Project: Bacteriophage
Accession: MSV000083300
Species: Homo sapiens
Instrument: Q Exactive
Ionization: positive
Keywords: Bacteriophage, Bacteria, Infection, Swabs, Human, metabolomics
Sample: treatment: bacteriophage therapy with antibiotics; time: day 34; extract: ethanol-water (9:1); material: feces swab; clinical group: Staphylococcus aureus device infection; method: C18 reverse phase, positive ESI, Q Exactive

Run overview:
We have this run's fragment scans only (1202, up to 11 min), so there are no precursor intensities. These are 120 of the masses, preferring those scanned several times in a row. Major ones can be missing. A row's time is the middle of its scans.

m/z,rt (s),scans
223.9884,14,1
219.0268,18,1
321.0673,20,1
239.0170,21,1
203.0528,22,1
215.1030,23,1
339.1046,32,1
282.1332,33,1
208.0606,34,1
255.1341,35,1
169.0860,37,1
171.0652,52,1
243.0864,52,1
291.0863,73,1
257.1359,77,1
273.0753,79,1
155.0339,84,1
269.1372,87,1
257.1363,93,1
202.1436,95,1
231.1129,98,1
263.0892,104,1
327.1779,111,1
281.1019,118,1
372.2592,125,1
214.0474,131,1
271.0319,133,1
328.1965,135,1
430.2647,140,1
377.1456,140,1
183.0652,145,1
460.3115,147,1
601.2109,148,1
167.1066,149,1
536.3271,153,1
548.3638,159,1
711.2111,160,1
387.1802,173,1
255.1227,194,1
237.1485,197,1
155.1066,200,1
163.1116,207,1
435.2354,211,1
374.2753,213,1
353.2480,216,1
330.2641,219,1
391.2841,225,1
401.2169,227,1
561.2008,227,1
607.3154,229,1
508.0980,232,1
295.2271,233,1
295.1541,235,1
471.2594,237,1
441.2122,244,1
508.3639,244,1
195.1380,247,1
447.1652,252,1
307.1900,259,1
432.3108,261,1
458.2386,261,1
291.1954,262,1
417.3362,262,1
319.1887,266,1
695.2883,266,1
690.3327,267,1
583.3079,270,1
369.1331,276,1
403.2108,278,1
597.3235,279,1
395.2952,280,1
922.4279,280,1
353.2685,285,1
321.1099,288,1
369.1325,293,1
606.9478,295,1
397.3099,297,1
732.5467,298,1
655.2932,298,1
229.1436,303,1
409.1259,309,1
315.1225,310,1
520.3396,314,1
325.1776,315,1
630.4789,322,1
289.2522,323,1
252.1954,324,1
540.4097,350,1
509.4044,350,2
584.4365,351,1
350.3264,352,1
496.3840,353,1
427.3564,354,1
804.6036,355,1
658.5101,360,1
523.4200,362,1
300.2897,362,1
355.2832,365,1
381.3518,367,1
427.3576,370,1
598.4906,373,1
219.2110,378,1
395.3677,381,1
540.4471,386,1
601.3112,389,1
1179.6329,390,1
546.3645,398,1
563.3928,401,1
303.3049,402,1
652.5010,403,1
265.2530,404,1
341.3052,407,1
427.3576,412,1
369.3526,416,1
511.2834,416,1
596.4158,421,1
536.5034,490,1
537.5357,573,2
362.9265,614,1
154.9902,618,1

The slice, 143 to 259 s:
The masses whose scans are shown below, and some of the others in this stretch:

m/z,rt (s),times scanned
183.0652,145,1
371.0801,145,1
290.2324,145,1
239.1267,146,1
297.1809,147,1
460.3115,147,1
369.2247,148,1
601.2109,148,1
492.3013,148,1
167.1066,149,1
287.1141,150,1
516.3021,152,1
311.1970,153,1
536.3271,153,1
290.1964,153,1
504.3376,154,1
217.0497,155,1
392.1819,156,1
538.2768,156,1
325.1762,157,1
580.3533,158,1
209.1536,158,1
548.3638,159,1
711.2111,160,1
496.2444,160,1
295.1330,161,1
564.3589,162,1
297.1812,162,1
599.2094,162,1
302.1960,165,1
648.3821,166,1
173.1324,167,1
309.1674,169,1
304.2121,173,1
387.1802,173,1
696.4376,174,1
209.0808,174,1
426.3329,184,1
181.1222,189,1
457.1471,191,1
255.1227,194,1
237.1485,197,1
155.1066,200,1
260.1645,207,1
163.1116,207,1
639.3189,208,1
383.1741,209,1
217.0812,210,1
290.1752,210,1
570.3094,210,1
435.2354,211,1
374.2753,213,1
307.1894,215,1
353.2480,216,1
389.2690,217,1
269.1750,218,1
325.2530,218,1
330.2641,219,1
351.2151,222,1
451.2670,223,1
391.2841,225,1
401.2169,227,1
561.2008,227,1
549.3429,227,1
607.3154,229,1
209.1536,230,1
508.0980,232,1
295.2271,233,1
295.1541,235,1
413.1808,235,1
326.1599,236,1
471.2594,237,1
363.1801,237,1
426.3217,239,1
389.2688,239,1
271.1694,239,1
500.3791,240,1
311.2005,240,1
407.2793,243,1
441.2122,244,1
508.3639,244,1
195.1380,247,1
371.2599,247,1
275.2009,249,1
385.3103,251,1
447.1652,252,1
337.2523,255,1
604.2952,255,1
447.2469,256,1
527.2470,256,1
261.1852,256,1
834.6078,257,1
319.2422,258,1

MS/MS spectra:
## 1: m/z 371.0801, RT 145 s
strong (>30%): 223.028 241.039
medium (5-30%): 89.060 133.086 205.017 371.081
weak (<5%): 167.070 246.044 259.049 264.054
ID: Likely metal adduct ion.

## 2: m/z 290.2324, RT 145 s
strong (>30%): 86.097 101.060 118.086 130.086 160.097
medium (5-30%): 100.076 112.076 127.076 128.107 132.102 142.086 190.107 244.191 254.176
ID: Losses from the precursor: C2H6O to 244.191. Ion formula probably C15H32NO4+.

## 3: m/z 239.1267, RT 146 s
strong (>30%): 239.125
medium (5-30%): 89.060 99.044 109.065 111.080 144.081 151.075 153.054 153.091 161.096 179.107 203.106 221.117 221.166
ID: Losses from the precursor: H2O to 221.117, 2 H2O to 203.106, C2H4O2 to 179.107. Low-mass fragments fit 151.075 C9H11O2+, 144.081 C10H10N+, 111.080 C7H11O+, 109.065 C7H9O+, 99.044 C5H7O2+.

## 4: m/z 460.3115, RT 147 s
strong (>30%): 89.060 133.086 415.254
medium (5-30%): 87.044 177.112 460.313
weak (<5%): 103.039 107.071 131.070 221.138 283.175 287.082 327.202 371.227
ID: Losses from the precursor: C2H7N to 415.254. [M+NH4]+ of C20H42O10; best candidate, uncertain: PEG-10EO, CCOCCOCCOCCOCCOCCOCCOCCOCCOCCO. Class: Organooxygen compounds.
Possible structures for C20H42O10 [M+NH4]+ (probability):
  55% PEG-10EO, CCOCCOCCOCCOCCOCCOCCOCCOCCOCCO
  45% none of these

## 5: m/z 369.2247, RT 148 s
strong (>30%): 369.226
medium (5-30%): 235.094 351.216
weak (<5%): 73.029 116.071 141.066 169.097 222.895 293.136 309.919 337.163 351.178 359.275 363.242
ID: Ion formula C18H34NaO6+; adduct and structure open. A better scan would help confirm this.

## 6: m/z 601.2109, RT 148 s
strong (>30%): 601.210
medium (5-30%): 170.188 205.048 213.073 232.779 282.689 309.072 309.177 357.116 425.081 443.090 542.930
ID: Level 4: C33H25FN8O3 | [M+H]+.

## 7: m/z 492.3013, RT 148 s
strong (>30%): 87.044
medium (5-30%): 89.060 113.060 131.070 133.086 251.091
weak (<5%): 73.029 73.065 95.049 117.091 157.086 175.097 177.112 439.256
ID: [M+NH4]+ of C20H42O12; a weak lead is OCCOCCOCCOCCOCCOOCCOCCOCCOCCOCCO or something close to it. Class: Organooxygen compounds.
Possible structures for C20H42O12 [M+NH4]+ (probability):
  20% OCCOCCOCCOCCOCCOOCCOCCOCCOCCOCCO
  80% none of these

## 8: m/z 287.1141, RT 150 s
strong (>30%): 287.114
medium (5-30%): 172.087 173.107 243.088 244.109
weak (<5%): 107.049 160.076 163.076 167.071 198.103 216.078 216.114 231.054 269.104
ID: Ion C14H15N4O3+, likely [M+H]+ of C14H14N4O3; structure open. Class: Pteridines and derivatives.
Possible structures (probability):
  52% 10-(2-hydroxyethyl)-7,8-dimethylbenzo[g]pteridine-2,4-dione, Cc1cc2nc3c(=O)[nH]c(=O)nc-3n(CCO)c2cc1C as [M+H]+
  5% Cc1cc2c(cc1C)N(CCO)C1=NC(=O)NC(=O)C1(O)N2 as [M+H-H2O]+
  43% none of these

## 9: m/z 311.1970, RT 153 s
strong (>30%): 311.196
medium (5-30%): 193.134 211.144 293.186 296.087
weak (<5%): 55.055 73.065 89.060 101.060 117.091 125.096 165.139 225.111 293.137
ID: Losses from the precursor: H2O to 293.186. Ion formula probably C16H27N2O4+.

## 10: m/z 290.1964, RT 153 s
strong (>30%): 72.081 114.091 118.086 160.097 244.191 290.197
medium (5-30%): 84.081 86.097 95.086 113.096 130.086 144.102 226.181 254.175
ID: Ion C14H28NO5+, likely [M+H]+ of C14H27NO5; structure open. Class: Carboxylic acids and derivatives.

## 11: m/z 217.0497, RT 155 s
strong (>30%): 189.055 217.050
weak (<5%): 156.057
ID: Ion formula C12H9O4+; adduct and structure open.

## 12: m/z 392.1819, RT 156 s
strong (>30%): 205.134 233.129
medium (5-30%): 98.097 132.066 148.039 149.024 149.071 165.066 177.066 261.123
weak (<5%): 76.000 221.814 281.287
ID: Ion formula probably C19H26N3O6+.

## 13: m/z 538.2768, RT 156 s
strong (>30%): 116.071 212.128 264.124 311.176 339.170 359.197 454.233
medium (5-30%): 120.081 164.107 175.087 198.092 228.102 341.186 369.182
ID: Ion C26H40N3O9+, likely [M+H]+ of C26H39N3O9; structure open.
Possible structures for C26H39N3O9 [M+H]+ (probability):
  10% CC(C)CC(NCC(=O)C(O)C(O)C(O)CO)C(=O)NC(Cc1ccccc1)C(=O)N1CCCC1C(=O)O (in silico)
  90% none of these

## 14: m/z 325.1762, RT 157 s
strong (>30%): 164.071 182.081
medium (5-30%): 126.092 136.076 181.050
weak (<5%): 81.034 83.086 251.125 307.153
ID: Ion formula probably C16H25N2O5+. The call may need more than this one scan.

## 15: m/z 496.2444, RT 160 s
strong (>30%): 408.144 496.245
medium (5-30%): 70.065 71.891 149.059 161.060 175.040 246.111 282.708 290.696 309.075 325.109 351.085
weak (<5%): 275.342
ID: Ion C27H34N3O6+, likely [M+H]+ of C27H33N3O6; structure open.
Possible structures for C27H33N3O6 [M+H]+ (probability):
  11% COc1cc2cc(OC)c1C=CC(=O)NCCCCNCCCNC(=O)C=Cc1ccc(O)c(c1)O2
  8% COc1ccc2cc1Oc1cc(cc(OC)c1O)C=CC(=O)NCCCCNCCCNC(=O)C=C2
  6% COc1c2ccc(c1OC)Oc1cc(ccc1O)C=CC(=O)NCCCNCCCCNC(=O)C=C2
  4% COc1cc2ccc1Oc1cc(cc(OC)c1O)C=CC(=O)NCCCCNCCCNC(=O)C=C2 (in silico)
  3% COc1cc2ccc1Oc1cc(cc(OC)c1O)C=CC(=O)NCCCNCCCCNC(=O)C=C2 (in silico)
  68% none of these

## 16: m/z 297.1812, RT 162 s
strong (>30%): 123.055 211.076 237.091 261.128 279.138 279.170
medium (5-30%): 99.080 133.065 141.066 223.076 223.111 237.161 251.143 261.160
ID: Losses from the precursor: H2O to 279.170, 2 H2O to 261.160. Low-mass fragments fit 141.066 C6H9N2O2+, 123.055 C6H7N2O+, 99.080 C6H11O+.

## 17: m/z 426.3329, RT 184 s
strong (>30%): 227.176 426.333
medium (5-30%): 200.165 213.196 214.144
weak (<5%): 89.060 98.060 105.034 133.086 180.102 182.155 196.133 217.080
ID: Ion formula probably C23H44N3O4+.
Possible structures for C23H43N3O4 [M+H]+ (probability):
  28% CCOC1CCC(C2NC(C3CCCC4C(NCCO)CCC43)NO2)CC1OCC
  7% CCOC(=O)C(C)=CC(C(C)C)N(C)C(=O)C(NC(=O)C(N)(CC)CC)C(C)(C)C
  6% CCOC(=O)C(C)=CC(C(C)C)N(C)C(=O)C(NC(=O)C(C)(CC)NC)C(C)(C)C
  4% CCOC(=O)C(C)=CC(C(C)C)N(C)C(=O)C(NC(=O)C(CC)(CC)NC)C(C)C
  55% none of these

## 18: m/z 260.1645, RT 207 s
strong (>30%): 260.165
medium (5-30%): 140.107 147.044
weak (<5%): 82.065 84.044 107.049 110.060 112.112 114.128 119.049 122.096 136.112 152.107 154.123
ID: Ion formula C16H22NO2+; adduct and structure open.

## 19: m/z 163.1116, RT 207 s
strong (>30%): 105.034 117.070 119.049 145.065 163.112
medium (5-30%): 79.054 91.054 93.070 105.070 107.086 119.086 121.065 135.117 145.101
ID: Losses from the precursor: H2O to 145.101, CO to 135.117, C2H6O to 117.070. Ion formula C11H15O+; adduct and structure open.

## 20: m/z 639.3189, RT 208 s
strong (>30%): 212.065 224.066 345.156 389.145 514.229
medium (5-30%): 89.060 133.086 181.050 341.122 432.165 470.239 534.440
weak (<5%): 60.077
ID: Low-mass fragments fit 133.086 C6H13O3+, 89.060 C4H9O2+.

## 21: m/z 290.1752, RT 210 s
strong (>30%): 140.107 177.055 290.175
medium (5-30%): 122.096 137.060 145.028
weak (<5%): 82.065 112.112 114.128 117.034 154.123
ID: Ion formula C17H24NO3+; adduct and structure open. Class: Cinnamic acids and derivatives.

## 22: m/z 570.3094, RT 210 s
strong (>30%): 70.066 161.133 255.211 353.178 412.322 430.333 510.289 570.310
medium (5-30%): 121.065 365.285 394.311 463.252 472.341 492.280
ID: Ion C29H48NO8S+, likely [M+H]+ of C29H47NO8S; structure open. Class: Steroids and steroid derivatives.

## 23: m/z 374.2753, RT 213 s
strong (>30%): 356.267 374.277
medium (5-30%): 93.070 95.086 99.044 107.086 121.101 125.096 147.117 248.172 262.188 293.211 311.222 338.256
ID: Low-mass fragments fit 147.117 C11H15+, 125.096 C8H13O+, 107.086 C8H11+, 99.044 C5H7O2+, 95.086 C7H11+.

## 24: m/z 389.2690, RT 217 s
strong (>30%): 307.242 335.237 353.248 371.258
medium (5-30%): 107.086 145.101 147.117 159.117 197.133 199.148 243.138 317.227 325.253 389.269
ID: Level 2: 3-alpha-7-beta-12-keto | C24H38O5 | [M+H-H2O]+ | CC(CCC(=O)O)C1CCC2C3C(O)CC4CC(O)CCC4(C)C3CC(=O)C12C

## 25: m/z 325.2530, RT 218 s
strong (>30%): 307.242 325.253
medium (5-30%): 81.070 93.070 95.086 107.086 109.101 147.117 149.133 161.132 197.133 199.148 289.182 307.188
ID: Ion formula C23H33O+; adduct and structure open.

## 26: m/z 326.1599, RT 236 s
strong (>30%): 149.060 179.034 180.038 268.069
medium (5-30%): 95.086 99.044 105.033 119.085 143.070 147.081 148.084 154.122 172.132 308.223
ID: Ion formula probably C16H24NO6+.

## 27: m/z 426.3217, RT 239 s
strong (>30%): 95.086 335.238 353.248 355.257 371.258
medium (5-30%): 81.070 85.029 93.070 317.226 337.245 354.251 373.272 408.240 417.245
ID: Ion formula C24H44NO5+; adduct and structure open. A better scan would help confirm this. Much of the strong signal is not assigned to this ion.

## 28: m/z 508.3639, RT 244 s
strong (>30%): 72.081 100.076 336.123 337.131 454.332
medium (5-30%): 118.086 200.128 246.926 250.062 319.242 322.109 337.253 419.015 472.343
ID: Losses from the precursor: 2 H2O to 472.343, 3 H2O to 454.332. Ion C29H50NO6+, likely [M+H]+ of C29H49NO6; structure open.
Possible structures for C29H49NO6 [M+H]+ (probability):
  5% CC(C)OC(=O)CNC(=O)CCC(C)C1CCC2C3C(O)CC4CC(O)CCC4(C)C3CC(O)C12C
  4% Val-CA, CC(C)C(NC(=O)CCC(C)C1CCC2C3C(O)CC4CC(O)CCC4(C)C3CC(O)C12C)C(=O)O
  4% CC(CCC(=O)NCCCCC(=O)O)C1CCC2C3C(O)C(O)C4CC(O)CCC4(C)C3CCC12C (in silico)
  87% none of these

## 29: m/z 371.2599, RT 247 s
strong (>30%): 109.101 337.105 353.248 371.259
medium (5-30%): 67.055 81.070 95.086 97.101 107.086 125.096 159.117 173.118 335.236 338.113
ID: Ion formula probably C24H35O3+.

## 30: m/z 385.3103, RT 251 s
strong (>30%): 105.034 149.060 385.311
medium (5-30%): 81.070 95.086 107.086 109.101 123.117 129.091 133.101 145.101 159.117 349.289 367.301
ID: Ion formula C26H41O2+; adduct and structure open.

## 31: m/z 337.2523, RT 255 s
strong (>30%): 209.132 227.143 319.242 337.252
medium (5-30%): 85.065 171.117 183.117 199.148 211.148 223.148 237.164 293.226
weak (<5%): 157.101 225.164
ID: Ion formula probably C24H33O+. Possibly formed in the source.

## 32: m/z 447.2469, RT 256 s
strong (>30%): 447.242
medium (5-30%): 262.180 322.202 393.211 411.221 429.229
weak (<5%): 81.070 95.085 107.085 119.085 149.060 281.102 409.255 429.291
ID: Low-mass fragments fit 119.085 C9H11+, 107.085 C8H11+, 95.085 C7H11+, 81.070 C6H9+.

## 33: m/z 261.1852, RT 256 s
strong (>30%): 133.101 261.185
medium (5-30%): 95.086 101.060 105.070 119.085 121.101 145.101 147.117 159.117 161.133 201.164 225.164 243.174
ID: Ion formula C17H25O2+; adduct and structure open.

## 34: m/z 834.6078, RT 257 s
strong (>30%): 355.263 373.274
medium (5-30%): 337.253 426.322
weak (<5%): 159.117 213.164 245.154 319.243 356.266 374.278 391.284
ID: Ion formula probably C48H84NO10+.

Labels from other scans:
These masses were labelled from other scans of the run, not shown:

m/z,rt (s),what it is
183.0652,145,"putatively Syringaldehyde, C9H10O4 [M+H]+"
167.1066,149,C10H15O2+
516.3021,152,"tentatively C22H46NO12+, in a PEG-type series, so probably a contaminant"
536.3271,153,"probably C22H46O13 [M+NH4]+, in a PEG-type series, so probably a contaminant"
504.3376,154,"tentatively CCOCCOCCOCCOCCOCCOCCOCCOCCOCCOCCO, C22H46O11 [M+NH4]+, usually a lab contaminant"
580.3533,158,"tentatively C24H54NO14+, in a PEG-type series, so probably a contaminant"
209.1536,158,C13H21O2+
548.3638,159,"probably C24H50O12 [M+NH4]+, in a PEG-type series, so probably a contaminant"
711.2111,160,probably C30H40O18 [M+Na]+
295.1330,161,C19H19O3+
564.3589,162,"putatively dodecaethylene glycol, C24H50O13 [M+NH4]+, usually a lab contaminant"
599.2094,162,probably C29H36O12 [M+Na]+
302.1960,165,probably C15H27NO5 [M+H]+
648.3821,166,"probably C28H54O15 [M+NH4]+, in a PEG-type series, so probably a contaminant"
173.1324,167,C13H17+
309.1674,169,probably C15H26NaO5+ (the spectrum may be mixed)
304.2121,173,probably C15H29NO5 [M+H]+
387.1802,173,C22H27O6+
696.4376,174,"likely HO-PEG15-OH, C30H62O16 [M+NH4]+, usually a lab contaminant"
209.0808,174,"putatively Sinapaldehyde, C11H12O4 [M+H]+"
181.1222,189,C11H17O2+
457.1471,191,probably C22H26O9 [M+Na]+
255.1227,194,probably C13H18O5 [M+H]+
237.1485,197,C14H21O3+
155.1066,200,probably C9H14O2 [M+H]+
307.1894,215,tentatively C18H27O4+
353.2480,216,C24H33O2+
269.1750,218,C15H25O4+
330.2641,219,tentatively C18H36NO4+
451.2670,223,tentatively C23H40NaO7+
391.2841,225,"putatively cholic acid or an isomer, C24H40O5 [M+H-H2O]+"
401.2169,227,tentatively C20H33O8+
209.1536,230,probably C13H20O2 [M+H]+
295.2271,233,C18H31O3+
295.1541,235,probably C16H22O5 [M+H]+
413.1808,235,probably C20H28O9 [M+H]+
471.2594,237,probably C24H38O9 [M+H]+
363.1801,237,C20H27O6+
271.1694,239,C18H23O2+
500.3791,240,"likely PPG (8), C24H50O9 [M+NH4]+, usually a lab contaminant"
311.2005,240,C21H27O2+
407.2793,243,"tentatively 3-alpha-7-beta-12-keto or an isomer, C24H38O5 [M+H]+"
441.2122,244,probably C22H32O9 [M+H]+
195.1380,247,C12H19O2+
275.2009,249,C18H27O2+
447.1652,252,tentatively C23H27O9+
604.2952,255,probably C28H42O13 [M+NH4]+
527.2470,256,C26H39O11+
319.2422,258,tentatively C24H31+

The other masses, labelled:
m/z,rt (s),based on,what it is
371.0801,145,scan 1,probably a metal adduct ion
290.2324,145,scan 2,tentatively C15H32NO4+
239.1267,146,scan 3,unassigned
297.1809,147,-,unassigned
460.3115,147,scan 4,"tentatively PEG-10EO, C20H42O10 [M+NH4]+, usually a lab contaminant"
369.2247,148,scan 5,probably C18H34NaO6+
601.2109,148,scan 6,probably C33H25FN8O3 [M+H]+
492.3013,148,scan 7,"tentatively OCCOCCOCCOCCOCCOOCCOCCOCCOCCOCCO or an isomer, C20H42O12 [M+NH4]+, usually a lab contaminant"
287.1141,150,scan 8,probably C14H14N4O3 [M+H]+
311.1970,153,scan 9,tentatively C16H27N2O4+
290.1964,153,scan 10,probably C14H27NO5 [M+H]+
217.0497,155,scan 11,C12H9O4+
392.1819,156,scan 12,tentatively C19H26N3O6+
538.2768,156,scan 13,probably C26H39N3O9 [M+H]+
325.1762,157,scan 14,tentatively C16H25N2O5+
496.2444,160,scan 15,probably C27H33N3O6 [M+H]+
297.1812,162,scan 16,unassigned
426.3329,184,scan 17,tentatively C23H44N3O4+
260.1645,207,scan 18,C16H22NO2+
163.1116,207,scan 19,C11H15O+
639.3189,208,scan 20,unassigned
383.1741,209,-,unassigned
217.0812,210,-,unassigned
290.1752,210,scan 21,C17H24NO3+
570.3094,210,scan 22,probably C29H47NO8S [M+H]+
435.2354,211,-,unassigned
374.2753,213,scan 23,unassigned
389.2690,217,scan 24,"putatively 3-alpha-7-beta-12-keto, C24H38O5 [M+H-H2O]+"
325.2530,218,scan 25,C23H33O+
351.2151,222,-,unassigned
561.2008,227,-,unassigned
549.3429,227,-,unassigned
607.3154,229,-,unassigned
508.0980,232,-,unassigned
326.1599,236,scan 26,tentatively C16H24NO6+
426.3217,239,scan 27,probably C24H44NO5+ (the spectrum may be mixed)
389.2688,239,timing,probably [M+H-H2O]+ of the molecule that gives 407.2793 (tentatively 3-alpha-7-beta-12-keto or an isomer)
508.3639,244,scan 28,probably C29H49NO6 [M+H]+
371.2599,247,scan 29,tentatively C24H35O3+
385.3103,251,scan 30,C26H41O2+
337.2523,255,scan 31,tentatively C24H33O+
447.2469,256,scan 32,unassigned
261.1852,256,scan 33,C17H25O2+
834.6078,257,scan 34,tentatively C48H84NO10+

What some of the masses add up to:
- At 243 s, 2 masses probably come from one molecule, tentatively 3-alpha-7-beta-12-keto or an isomer (C24H38O5): 407.2793 [M+H]+ and 389.2688 [M+H-H2O]+.